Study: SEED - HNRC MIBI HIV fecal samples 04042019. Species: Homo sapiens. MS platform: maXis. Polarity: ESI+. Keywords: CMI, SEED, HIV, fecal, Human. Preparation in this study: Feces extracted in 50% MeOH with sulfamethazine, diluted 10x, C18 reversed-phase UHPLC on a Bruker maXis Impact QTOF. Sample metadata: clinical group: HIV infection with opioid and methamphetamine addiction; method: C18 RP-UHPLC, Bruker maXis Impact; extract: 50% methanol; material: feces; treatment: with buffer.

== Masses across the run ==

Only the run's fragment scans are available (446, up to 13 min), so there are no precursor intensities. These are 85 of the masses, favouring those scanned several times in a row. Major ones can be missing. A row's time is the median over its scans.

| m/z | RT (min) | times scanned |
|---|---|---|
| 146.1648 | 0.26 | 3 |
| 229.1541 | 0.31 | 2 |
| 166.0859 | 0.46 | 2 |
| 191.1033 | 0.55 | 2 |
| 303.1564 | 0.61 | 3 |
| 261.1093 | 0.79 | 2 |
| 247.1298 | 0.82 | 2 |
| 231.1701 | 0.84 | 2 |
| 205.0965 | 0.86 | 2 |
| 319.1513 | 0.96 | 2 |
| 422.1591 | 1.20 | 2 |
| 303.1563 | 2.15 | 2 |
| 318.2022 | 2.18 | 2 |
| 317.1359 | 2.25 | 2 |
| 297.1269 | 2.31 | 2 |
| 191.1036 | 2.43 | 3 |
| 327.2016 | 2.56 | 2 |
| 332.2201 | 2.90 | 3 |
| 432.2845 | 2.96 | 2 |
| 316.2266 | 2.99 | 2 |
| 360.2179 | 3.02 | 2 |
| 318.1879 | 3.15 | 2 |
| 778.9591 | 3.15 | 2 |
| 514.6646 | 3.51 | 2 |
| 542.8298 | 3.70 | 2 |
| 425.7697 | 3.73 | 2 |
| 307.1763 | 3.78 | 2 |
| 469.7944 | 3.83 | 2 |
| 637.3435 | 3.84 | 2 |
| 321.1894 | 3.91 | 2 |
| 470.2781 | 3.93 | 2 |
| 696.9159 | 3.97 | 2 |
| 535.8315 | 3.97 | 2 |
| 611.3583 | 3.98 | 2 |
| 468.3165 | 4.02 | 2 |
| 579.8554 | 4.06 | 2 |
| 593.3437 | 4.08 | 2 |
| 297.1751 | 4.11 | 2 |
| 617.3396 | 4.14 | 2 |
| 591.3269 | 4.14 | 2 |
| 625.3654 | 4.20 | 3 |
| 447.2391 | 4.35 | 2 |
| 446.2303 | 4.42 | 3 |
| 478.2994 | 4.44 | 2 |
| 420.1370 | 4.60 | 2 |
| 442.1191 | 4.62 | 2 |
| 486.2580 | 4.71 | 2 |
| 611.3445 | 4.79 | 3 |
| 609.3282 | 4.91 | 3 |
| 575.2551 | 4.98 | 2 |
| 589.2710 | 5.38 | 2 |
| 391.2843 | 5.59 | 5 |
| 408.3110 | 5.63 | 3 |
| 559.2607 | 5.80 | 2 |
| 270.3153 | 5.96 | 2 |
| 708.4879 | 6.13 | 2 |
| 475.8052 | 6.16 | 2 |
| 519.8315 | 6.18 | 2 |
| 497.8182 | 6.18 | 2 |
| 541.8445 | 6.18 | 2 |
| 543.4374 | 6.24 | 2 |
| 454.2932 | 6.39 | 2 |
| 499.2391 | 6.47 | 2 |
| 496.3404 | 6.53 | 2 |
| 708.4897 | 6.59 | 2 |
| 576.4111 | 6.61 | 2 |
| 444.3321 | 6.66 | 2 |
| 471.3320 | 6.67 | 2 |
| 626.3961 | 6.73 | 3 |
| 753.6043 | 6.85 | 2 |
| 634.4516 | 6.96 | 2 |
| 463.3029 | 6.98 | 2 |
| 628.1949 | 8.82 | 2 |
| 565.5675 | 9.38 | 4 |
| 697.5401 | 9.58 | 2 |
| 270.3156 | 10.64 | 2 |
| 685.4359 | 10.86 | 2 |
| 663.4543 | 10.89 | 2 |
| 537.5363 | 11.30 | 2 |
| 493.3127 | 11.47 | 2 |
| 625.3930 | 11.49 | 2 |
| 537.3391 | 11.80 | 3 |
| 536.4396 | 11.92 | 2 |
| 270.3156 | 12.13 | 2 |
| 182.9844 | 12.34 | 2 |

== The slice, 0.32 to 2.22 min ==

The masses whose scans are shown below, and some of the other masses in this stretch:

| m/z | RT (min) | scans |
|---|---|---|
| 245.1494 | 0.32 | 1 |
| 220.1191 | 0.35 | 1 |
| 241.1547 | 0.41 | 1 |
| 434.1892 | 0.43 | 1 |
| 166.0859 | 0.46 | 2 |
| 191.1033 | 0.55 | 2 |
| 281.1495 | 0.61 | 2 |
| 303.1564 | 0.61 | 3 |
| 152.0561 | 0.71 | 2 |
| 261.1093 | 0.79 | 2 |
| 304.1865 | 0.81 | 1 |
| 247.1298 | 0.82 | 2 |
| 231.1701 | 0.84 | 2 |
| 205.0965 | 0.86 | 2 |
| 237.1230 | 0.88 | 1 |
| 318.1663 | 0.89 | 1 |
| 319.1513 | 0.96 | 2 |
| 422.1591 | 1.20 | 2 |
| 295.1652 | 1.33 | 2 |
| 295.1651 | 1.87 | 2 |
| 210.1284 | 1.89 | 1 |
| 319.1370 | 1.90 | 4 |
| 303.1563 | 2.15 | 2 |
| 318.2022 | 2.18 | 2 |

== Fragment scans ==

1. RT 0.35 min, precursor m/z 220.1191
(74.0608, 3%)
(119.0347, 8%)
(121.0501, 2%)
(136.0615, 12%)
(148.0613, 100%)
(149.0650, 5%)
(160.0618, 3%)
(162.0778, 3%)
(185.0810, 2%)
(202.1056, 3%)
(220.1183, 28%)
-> Ion formula C10H14N5O+; adduct and structure open. Estimated probability 1.00. Class: Imidazopyrimidines.
Peaks:
- 119.0347 C5H3N4+
- 136.0615 C5H6N5+
- 148.0613 C6H6N5+
- 220.1183 C10H14N5O+ (precursor)

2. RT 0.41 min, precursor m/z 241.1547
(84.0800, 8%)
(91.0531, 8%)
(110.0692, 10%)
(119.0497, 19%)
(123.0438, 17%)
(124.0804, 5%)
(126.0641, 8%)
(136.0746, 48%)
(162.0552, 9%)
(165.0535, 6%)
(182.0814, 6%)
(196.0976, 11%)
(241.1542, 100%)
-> Tentative composition C12H21N2O3+. This scan alone may not settle the call. Estimated probability 0.74.
Peaks:
- 84.0800 C5H10N+
- 91.0531 C7H7+
- 123.0438 C7H7O2+
- 136.0746 C8H10NO+
- 241.1542 C12H21N2O3+ (precursor)

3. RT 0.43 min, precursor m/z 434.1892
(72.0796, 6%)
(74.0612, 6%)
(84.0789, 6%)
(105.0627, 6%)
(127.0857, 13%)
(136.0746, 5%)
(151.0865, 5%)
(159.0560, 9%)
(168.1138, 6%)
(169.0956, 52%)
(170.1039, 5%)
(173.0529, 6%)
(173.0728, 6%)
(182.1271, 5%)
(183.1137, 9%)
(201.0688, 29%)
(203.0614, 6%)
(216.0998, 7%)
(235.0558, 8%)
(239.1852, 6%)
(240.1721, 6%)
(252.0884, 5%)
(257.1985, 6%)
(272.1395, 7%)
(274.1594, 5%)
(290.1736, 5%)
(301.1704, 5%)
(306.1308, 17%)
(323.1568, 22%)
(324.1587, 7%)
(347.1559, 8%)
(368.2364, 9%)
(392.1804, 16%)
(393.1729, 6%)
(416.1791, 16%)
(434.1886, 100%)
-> Likely formula C17H31N5O4S2 ([M+H]+, ion C17H32N5O4S2+). This scan alone may not settle the call. Estimated probability 0.80.
Peaks:
- 72.0796 C4H10N+
- 127.0857 C6H11N2O+
- 136.0746 C8H10NO+
- 151.0865 C8H11N2O+
- 169.0956 C8H13N2O2+
- 173.0728 C7H13N2OS+
- 182.1271 C9H16N3O+
- 239.1852 C12H23N4O+
- 272.1395 C15H18N3O2+
- 347.1559 C14H27N4O2S2+
- 434.1886 C17H32N5O4S2+ (precursor)

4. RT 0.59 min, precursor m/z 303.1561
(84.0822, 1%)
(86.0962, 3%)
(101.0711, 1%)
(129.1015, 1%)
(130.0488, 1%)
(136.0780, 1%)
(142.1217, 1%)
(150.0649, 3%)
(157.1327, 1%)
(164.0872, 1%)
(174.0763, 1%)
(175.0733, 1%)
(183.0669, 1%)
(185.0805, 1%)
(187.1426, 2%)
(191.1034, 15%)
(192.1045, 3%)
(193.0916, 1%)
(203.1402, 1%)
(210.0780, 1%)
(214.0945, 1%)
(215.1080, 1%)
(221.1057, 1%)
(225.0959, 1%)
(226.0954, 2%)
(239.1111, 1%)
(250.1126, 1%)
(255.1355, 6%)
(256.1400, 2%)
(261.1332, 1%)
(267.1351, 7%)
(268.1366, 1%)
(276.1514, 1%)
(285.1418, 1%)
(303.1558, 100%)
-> Likely formula C14H18N6O2 ([M+H]+, ion C14H19N6O2+). Estimated probability 0.88.
Structure candidates for C14H18N6O2 [M+H]+, most likely first:
- Nc1nc(NC2CC2)c2ncn(C=C3CC3(CO)CO)c2n1 0.31
- C=CCNc1nc(N)nc2c1ncn2C=C1CC1(CO)CO 0.05
- not listed 0.64
Peaks:
- 86.0962 C5H12N+
- 101.0711 C4H9N2O+
- 129.1015 C6H13N2O+
- 142.1217 C8H16NO+
- 150.0649 C7H8N3O+
- 174.0763 C8H8N5+
- 185.0805 C10H9N4+
- 191.1034 C8H11N6+
- 261.1332 C13H17N4O2+
- 267.1351 C14H15N6+
- 303.1558 C14H19N6O2+ (precursor)

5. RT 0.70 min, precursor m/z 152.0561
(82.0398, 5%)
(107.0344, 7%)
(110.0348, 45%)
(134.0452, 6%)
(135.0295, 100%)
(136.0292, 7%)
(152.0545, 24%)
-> Ion formula C5H6N5O+; adduct and structure open. Estimated probability 1.00. Class: Imidazopyrimidines.
Peaks:
- 82.0398 C3H4N3+
- 107.0344 C4H3N4+
- 110.0348 C4H4N3O+
- 134.0452 C5H4N5+
- 135.0295 C5H3N4O+
- 152.0545 C5H6N5O+ (precursor)

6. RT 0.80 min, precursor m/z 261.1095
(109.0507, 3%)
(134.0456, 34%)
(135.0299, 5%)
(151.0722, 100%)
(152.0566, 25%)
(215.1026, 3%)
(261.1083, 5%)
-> Likely formula C11H12N6O2 ([M+H]+, ion C11H13N6O2+). Estimated probability 0.78.
Structure candidates for C11H12N6O2 [M+H]+, most likely first:
- Nc1nc(N)c2ncn(C3C=CC(C(=O)O)C3)c2n1 (in silico) 0.19
- not listed 0.81
Peaks:
- 134.0456 C5H4N5+
- 135.0299 C5H3N4O+
- 152.0566 C5H6N5O+
- 261.1083 C11H13N6O2+ (precursor)

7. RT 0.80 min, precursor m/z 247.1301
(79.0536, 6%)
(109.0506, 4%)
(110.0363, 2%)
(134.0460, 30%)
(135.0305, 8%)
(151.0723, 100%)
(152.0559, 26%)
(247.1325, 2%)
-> [M+H]+ of C11H14N6O; best candidate, uncertain: Nc1nc(N)c2ncn(C3C=CC(CO)C3)c2n1. Estimated probability 0.61.
Structure candidates for C11H14N6O [M+H]+, most likely first:
- Nc1nc(N)c2ncn(C3C=CC(CO)C3)c2n1 0.61
- C=C1C(CO)C1Cn1cnc2c(N)nc(N)nc21 0.05
- cyclopent-2-en-1-yl-(2,6-diaminopurin-9-yl)methanol, Nc1nc(N)c2ncn(C(O)C3C=CCC3)c2n1 0.03
- not listed 0.31
Peaks:
- 79.0536 C6H7+
- 134.0460 C5H4N5+
- 135.0305 C5H3N4O+
- 152.0559 C5H6N5O+

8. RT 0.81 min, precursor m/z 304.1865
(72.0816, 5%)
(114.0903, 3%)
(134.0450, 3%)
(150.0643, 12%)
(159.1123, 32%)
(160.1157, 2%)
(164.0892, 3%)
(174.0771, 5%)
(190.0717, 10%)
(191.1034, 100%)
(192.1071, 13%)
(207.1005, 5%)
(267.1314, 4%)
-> Ion formula C13H26N3O5+; adduct and structure open. This scan alone may not settle the call.

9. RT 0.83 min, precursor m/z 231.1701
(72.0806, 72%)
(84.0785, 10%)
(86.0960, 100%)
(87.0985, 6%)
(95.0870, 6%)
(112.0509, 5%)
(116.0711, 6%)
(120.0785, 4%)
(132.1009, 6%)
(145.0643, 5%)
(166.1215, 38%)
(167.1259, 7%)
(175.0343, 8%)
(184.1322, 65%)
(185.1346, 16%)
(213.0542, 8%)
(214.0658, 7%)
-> Likely formula C11H22N2O3 ([M+H]+, ion C11H23N2O3+). Estimated probability 0.92. Class: Carboxylic acids and derivatives. This scan alone may not settle the call.
Peaks:
- 72.0806 C4H10N+
- 86.0960 C5H12N+
- 116.0711 C5H10NO2+
- 132.1009 C6H14NO2+
- 166.1215 C10H16NO+
- 184.1322 C10H18NO2+

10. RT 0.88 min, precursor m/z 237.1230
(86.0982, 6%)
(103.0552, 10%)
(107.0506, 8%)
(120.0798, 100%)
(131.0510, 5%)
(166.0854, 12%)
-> Likely formula C12H16N2O3 ([M+H]+, ion C12H17N2O3+). Estimated probability 0.98. Class: Carboxylic acids and derivatives.
Structure candidates for C12H16N2O3 [M+H]+, most likely first:
- 2-(ethylcarbamoylamino)-3-phenylpropanoic acid, CCNC(=O)NC(Cc1ccccc1)C(=O)O 0.14
- Ala-phe, CC(N)C(=O)NC(Cc1ccccc1)C(=O)O 0.11
- beta-Ala-Phe, NCCC(=O)NC(Cc1ccccc1)C(=O)O 0.05
- not listed 0.70
Peaks:
- 120.0798 C8H10N+
- 166.0854 C9H12NO2+

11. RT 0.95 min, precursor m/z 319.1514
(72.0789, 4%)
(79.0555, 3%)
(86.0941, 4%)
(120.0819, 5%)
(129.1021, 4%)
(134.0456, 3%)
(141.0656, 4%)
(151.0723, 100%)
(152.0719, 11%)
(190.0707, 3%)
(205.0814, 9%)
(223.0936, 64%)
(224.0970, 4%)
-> No annotation.

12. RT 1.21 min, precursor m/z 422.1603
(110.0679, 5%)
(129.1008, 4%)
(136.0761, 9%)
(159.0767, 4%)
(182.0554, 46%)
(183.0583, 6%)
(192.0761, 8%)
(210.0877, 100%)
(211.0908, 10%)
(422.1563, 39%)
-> Likely formula C19H24ClN5O4 ([M+H]+, ion C19H25ClN5O4+). Estimated probability 0.85. Class: Diazinanes.
Structure candidates for C19H24ClN5O4 [M+H]+, most likely first:
- O=c1n(CCCN2CCN(c3ccc(O)c(Cl)c3)CC2)nc2n1C=CC(O)C2O 0.50
- not listed 0.50
Peaks:
- 129.1008 C6H13N2O+
- 136.0761 C8H10NO+
- 159.0767 C6H11N2O3+
- 182.0554 C7H8N3O3+
- 192.0761 C9H10N3O2+
- 210.0877 C8H17ClNO3+
- 422.1563 C19H25ClN5O4+ (precursor)

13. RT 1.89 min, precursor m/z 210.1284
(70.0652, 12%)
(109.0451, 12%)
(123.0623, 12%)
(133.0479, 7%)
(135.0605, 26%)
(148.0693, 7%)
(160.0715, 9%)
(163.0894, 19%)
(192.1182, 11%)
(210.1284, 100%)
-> [M+H]+ of C12H16FNO; best candidate, uncertain: [(3S,4R)-4-(4-fluorophenyl)piperidin-3-yl]methanol, OCC1CNCCC1c1ccc(F)cc1. Estimated probability 0.55.
Structure candidates for C12H16FNO [M+H]+, most likely first:
- [(3S,4R)-4-(4-fluorophenyl)piperidin-3-yl]methanol, OCC1CNCCC1c1ccc(F)cc1 0.55
- not listed 0.45
Peaks:
- 70.0652 C4H8N+
- 109.0451 C7H6F+
- 135.0605 C9H8F+
- 192.1182 C12H15FN+
- 210.1284 C12H17FNO+ (precursor)

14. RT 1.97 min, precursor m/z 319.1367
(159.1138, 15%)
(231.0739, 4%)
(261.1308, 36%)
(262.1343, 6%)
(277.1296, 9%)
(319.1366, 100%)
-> Tentative composition C12H24NaO8+. Estimated probability 0.90.
Peaks:
- 261.1308 C10H22NaO6+
- 319.1366 C12H24NaO8+ (precursor)

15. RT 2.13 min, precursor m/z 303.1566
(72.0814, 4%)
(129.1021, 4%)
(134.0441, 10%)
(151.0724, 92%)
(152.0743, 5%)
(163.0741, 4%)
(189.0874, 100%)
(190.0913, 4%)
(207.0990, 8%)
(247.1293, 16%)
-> Likely formula C14H18N6O2 ([M+H]+, ion C14H19N6O2+). Estimated probability 0.80. Class: Nucleoside and nucleotide analogues.
Peaks:
- 129.1021 C6H13N2O+
- 189.0874 C8H9N6+
- 247.1293 C11H15N6O+

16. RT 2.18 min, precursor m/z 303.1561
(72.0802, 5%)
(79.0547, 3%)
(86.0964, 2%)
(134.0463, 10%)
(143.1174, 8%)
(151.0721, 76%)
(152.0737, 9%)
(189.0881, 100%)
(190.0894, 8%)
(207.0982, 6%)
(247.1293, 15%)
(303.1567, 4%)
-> Likely formula C14H18N6O2 ([M+H]+, ion C14H19N6O2+). Estimated probability 0.79. Class: Nucleoside and nucleotide analogues.
Peaks:
- 72.0802 C4H10N+
- 134.0463 C5H4N5+
- 143.1174 C7H15N2O+
- 189.0881 C8H9N6+
- 207.0982 C8H11N6O+
- 247.1293 C11H15N6O+
- 303.1567 C14H19N6O2+ (precursor)

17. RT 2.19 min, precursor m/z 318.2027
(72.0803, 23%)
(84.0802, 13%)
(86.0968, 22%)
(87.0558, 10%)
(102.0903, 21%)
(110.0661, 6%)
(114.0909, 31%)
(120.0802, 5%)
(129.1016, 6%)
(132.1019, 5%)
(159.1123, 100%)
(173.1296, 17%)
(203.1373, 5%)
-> Likely formula C14H27N3O5 ([M+H]+, ion C14H28N3O5+). Estimated probability 0.99. Class: Carboxylic acids and derivatives.
Structure candidates for C14H27N3O5 [M+H]+, most likely first:
- Ser-Val-Leu, CC(C)CC(NC(=O)C(NC(=O)C(N)CO)C(C)C)C(=O)O 0.14
- Ser-Val-Ile, CCC(C)C(NC(=O)C(NC(=O)C(N)CO)C(C)C)C(=O)O 0.07
- not listed 0.79
Peaks:
- 72.0803 C4H10N+
- 84.0802 C5H10N+
- 86.0968 C5H12N+
- 87.0558 C3H7N2O+
- 102.0903 C5H12NO+
- 114.0909 C6H12NO+
- 120.0802 C8H10N+
- 129.1016 C6H13N2O+
- 132.1019 C6H14NO2+
- 159.1123 C7H15N2O2+
- 203.1373 C9H19N2O3+

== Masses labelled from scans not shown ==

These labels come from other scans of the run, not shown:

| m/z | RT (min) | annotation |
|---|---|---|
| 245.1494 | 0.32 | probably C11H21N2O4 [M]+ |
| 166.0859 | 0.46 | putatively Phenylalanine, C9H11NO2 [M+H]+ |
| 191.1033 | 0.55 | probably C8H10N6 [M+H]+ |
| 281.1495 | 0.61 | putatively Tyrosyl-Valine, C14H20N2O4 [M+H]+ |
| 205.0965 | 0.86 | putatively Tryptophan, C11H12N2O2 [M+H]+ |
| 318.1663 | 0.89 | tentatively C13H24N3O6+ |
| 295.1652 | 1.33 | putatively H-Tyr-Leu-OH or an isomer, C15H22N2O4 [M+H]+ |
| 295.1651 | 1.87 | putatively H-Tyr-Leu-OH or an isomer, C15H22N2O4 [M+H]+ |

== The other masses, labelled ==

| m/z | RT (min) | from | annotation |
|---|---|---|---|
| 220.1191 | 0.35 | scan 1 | C10H14N5O+ |
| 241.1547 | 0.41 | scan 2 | tentatively C12H21N2O3+ |
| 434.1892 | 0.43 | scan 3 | probably C17H31N5O4S2 [M+H]+ |
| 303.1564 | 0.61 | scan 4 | probably C14H18N6O2 [M+H]+ |
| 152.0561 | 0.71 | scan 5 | C5H6N5O+ |
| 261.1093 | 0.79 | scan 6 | probably C11H12N6O2 [M+H]+ |
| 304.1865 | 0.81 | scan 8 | probably C13H26N3O5+ |
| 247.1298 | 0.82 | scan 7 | tentatively Nc1nc(N)c2ncn(C3C=CC(CO)C3)c2n1, C11H14N6O [M+H]+ |
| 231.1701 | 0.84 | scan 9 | probably C11H22N2O3 [M+H]+ |
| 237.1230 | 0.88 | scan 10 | probably C12H16N2O3 [M+H]+ |
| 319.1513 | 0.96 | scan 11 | unassigned |
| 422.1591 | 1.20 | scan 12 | probably C19H24ClN5O4 [M+H]+ |
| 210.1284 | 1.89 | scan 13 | tentatively [(3S,4R)-4-(4-fluorophenyl)piperidin-3-yl]methanol, C12H16FNO [M+H]+ |
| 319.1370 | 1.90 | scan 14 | tentatively C12H24NaO8+ |
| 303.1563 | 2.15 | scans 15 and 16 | probably C14H18N6O2 [M+H]+ |
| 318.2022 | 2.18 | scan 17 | probably C14H27N3O5 [M+H]+ |